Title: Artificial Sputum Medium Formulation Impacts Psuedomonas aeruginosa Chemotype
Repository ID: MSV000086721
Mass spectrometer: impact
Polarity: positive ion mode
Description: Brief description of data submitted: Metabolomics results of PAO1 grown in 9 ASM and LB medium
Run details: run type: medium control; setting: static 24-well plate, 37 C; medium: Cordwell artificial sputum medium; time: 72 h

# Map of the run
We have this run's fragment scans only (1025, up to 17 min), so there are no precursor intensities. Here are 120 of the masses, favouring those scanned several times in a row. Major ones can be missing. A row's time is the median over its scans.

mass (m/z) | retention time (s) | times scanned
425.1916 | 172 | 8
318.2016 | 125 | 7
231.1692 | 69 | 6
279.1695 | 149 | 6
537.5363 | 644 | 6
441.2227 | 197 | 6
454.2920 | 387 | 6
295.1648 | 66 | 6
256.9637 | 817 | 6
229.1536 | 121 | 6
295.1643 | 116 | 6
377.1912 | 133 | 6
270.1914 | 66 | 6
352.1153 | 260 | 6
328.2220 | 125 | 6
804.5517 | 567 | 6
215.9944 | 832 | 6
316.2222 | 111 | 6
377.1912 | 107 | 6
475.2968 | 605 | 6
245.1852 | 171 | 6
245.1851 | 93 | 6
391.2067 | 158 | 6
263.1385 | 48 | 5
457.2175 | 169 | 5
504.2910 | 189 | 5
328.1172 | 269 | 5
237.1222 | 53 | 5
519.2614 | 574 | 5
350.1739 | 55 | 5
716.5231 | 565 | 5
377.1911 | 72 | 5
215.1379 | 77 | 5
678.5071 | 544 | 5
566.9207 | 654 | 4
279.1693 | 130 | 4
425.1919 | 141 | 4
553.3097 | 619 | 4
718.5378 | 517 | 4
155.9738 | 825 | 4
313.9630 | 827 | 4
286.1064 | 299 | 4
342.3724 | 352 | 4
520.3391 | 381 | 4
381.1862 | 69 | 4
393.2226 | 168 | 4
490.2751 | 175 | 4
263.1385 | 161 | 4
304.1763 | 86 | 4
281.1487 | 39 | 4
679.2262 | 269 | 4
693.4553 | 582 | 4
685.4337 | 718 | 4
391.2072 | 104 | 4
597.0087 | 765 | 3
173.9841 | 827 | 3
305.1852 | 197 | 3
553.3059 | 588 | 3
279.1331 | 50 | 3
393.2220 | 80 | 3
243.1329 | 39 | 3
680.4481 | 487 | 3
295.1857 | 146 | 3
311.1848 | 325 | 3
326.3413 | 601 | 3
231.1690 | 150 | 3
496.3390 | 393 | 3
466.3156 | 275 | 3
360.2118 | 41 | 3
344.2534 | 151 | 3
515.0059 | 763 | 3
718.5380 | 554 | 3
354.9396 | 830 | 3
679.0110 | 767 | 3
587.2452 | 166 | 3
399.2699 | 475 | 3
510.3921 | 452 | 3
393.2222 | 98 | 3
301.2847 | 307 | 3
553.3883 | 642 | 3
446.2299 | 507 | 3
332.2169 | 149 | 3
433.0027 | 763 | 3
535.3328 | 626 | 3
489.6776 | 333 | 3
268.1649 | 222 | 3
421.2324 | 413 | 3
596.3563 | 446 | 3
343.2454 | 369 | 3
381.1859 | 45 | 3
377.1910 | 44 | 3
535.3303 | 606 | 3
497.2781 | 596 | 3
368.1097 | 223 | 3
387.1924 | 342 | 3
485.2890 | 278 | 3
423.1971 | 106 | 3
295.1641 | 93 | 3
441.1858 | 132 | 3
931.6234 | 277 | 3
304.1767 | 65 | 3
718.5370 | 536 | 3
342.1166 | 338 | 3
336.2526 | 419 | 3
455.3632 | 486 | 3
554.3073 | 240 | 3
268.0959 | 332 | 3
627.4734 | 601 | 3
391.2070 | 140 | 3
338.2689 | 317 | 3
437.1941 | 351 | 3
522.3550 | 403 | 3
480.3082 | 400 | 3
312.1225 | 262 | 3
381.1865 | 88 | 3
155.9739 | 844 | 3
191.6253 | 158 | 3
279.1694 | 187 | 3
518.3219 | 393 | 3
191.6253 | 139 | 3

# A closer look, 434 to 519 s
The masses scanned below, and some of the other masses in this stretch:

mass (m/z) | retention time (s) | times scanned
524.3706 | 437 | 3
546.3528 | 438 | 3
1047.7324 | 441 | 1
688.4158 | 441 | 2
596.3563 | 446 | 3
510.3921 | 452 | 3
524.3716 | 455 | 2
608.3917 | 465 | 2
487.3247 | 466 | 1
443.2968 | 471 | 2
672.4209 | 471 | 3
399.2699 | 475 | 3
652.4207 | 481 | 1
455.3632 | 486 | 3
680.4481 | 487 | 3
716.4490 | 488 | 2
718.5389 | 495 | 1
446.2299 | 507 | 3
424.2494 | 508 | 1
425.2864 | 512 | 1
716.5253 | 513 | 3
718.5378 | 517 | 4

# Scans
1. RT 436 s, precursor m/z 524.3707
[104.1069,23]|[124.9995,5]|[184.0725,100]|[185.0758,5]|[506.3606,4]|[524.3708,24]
lysophosphatidylcholine; LPC 18:0; C26H54NO7P; [M+H]+.
Assigned peaks: 104.1069 C5H14NO+; 124.9995 C2H6O4P+; 184.0725 C5H15NO4P+; 506.3606 C26H53NO6P+ loss of H2O; 524.3708 precursor

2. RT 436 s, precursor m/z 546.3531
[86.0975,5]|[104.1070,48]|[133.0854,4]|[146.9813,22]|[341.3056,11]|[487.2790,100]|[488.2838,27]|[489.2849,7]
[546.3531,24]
Elutes with scan 1, and together they fit one molecule, C26H54NO7P, as [M+H]+ there and [M+Na]+ here. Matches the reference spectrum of LPC 18:0: C26H54NO7P, ion [M+Na]+. Class: lysophosphatidylcholine.
Assigned peaks: 104.1070 C5H14NO+; 146.9813 C2H5NaO4P+; 341.3056 C21H41O3+; 487.2790 C23H45NaO7P+ loss of C3H9N

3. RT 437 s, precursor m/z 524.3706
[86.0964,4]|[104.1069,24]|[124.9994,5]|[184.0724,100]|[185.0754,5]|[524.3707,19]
LPC 18:0, C26H54NO7P, [M+H]+; lysophosphatidylcholine by its class-specific fragments.
Assigned peaks: 86.0964 C5H12N+; 104.1069 C5H14NO+; 124.9994 C2H6O4P+; 184.0724 C5H15NO4P+; 524.3707 precursor

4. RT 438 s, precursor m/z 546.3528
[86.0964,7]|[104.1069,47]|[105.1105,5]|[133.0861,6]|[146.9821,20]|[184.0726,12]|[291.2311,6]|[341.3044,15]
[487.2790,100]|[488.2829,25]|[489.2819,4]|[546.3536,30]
Appears at about the same time as scan 1, and together they fit one molecule, C26H54NO7P, as [M+H]+ there and [M+Na]+ here. Level 3: C26H54NO7P | [M+Na]+ | LPC 18:0 or isomer. Class: lysophosphatidylcholine.
Assigned peaks: 86.0964 C5H12N+; 104.1069 C5H14NO+; 146.9821 C2H5NaO4P+; 341.3044 C21H41O3+; 487.2790 C23H45NaO7P+ loss of C3H9N; 546.3536 precursor

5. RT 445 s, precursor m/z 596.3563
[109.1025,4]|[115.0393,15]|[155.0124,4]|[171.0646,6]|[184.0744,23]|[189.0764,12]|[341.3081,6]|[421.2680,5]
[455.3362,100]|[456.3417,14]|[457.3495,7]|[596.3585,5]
Composition C28H55NO10P+; not identified further. Likely class: Glycerophospholipids.
Assigned peaks: 115.0393 C5H7O3+; 171.0646 C8H11O4+; 189.0764 C8H13O5+; 455.3362 C26H47O6+; 596.3585 precursor

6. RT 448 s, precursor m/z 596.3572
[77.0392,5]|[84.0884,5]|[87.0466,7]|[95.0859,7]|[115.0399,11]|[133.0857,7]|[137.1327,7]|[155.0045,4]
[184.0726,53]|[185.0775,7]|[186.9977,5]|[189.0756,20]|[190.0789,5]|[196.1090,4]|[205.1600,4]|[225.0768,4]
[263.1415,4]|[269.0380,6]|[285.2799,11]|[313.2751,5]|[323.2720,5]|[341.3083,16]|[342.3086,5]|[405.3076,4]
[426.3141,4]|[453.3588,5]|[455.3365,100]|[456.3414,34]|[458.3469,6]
Composition C28H55NO10P+; not identified further. Likely class: Glycerophospholipids.
Assigned peaks: 77.0392 C6H5+; 95.0859 C7H11+; 133.0857 C6H13O3+; 137.1327 C10H17+; 184.0726 C5H15NO4P+; 189.0756 C8H13O5+; 196.1090 C7H19NO3P+; 263.1415 C19H19O+; 323.2720 C24H35+; 426.3141 C24H45NO3P+; 453.3588 C27H49O5+; 455.3365 C26H47O6+

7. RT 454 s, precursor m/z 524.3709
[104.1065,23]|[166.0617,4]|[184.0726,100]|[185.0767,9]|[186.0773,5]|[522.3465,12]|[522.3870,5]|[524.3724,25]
Lipid: LPC 18:0 (C26H54NO7P, [M+H]+).
Assigned peaks: 104.1065 C5H14NO+; 166.0617 C5H13NO3P+; 184.0726 C5H15NO4P+; 524.3724 precursor

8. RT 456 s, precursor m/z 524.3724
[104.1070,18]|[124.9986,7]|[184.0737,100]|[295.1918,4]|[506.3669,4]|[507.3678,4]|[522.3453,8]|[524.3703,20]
LPC 18:0, C26H54NO7P, [M+H]+; lysophosphatidylcholine by its class-specific fragments.
Assigned peaks: 104.1070 C5H14NO+; 184.0737 C5H15NO4P+; 524.3703 precursor

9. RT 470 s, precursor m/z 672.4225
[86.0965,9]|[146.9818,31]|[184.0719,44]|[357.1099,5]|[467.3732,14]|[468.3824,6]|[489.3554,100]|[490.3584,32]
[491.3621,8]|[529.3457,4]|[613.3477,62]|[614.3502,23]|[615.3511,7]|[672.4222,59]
[M+Na]+ of PC 25:1;O, C33H64NO9P.
Assigned peaks: 86.0965 C5H12N+; 146.9818 C2H5NaO4P+; 467.3732 C28H51O5+; 529.3457 C32H50O4P+; 613.3477 C30H55NaO9P+ loss of C3H9N; 672.4222 precursor

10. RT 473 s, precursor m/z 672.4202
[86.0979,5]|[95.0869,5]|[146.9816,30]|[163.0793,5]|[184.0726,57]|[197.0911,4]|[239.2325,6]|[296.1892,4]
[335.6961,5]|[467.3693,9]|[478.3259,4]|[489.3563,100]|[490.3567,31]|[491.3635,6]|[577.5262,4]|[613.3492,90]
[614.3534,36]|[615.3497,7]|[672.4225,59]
[M+Na]+ of PC 25:1;O, C33H64NO9P.
Assigned peaks: 146.9816 C2H5NaO4P+; 467.3693 C26H52NaO5+; 478.3259 C22H50NNaO6P+; 613.3492 C30H55NaO9P+ loss of C3H9N; 672.4225 precursor

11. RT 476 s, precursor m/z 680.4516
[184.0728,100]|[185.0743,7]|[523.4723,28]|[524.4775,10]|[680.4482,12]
Composition C34H67NO10P+; not identified further. Likely class: Glycerophospholipids.
Assigned peaks: 184.0728 C5H15NO4P+; 523.4723 C33H63O4+; 680.4482 precursor

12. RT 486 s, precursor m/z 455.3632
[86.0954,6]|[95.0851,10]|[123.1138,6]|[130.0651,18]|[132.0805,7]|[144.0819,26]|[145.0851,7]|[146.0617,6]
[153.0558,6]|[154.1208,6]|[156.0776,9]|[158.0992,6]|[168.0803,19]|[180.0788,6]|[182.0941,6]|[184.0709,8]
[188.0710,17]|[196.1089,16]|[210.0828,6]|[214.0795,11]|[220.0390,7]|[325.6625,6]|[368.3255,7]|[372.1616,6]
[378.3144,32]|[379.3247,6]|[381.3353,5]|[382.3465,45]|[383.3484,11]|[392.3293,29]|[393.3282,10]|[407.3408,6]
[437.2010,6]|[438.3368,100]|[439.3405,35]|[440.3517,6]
C29H47N2O2+; most likely C29H46N2O2 as [M+H]+. No structure assigned.
Assigned peaks: 86.0954 C5H12N+; 95.0851 C7H11+; 130.0651 C9H8N+; 132.0805 C9H10N+; 168.0803 C12H10N+; 188.0710 C11H10NO2+; 378.3144 C27H40N+ loss of C2H7NO2; 382.3465 C27H44N+ loss of C2H3NO2; 392.3293 C28H42N+ loss of CH5NO2; 407.3408 C28H43N2+ loss of CH4O2; 438.3368 C29H44NO2+ loss of NH3
Chance of each structure for C29H46N2O2 [M+H]+: CCCCCCCCCCCCCCCCCC1NC(C(=O)O)Cc2c1[nH]c1ccccc21 (in silico), p=0.20; something else, p=0.80

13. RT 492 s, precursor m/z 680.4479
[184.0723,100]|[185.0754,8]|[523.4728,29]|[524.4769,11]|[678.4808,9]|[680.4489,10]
Composition C34H67NO10P+; not identified further. Likely class: Glycerophospholipids.
Assigned peaks: 184.0723 C5H15NO4P+; 523.4728 C33H63O4+; 680.4489 precursor

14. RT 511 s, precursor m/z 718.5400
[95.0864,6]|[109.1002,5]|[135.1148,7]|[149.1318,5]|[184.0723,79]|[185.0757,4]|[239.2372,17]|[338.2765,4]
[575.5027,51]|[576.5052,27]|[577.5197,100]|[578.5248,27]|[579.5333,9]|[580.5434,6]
Composition C39H77NO8P+; not identified further. Likely class: Glycerophospholipids.
Assigned peaks: 109.1002 C8H13+; 149.1318 C11H17+; 184.0723 C5H15NO4P+; 239.2372 C16H31O+; 575.5027 C37H67O4+; 577.5197 C37H69O4+; 579.5333 C37H71O4+

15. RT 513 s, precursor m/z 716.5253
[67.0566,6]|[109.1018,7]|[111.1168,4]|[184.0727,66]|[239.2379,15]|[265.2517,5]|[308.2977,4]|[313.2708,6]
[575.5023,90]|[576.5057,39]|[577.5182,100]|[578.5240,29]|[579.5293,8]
Composition C39H75NO8P+; not identified further. Likely class: Glycerophospholipids.
Assigned peaks: 109.1018 C8H13+; 111.1168 C8H15+; 184.0727 C5H15NO4P+; 265.2517 C18H33O+; 575.5023 C37H67O4+; 577.5182 C37H69O4+

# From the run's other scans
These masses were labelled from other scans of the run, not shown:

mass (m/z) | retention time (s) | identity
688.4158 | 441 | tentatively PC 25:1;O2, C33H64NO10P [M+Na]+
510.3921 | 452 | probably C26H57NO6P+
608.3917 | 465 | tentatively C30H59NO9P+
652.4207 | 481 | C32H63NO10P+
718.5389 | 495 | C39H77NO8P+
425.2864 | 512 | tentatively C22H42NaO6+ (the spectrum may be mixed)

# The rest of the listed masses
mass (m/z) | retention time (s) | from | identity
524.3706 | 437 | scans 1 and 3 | LPC 18:0, C26H54NO7P [M+H]+
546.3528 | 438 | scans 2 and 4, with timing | probably [M+Na]+ of the molecule that gives 524.3706 (LPC 18:0)
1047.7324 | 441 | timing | probably [2M+H]+ of the molecule that gives 524.3706 (LPC 18:0)
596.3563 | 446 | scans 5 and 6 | C28H55NO10P+
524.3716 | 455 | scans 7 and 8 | LPC 18:0, C26H54NO7P [M+H]+
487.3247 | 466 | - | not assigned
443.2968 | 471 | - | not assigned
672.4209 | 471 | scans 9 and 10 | PC 25:1;O, C33H64NO9P [M+Na]+
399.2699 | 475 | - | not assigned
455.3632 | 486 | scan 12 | probably C29H46N2O2 [M+H]+
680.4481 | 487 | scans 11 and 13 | C34H67NO10P+
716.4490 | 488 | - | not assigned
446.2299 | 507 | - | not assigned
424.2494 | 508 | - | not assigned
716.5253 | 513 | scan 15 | C39H75NO8P+
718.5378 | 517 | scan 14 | C39H77NO8P+

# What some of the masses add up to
- At 437 s, 3 masses probably come from one molecule, LPC 18:0 (C26H54NO7P): 524.3706 [M+H]+, 546.3528 [M+Na]+ and 1047.7324 [2M+H]+.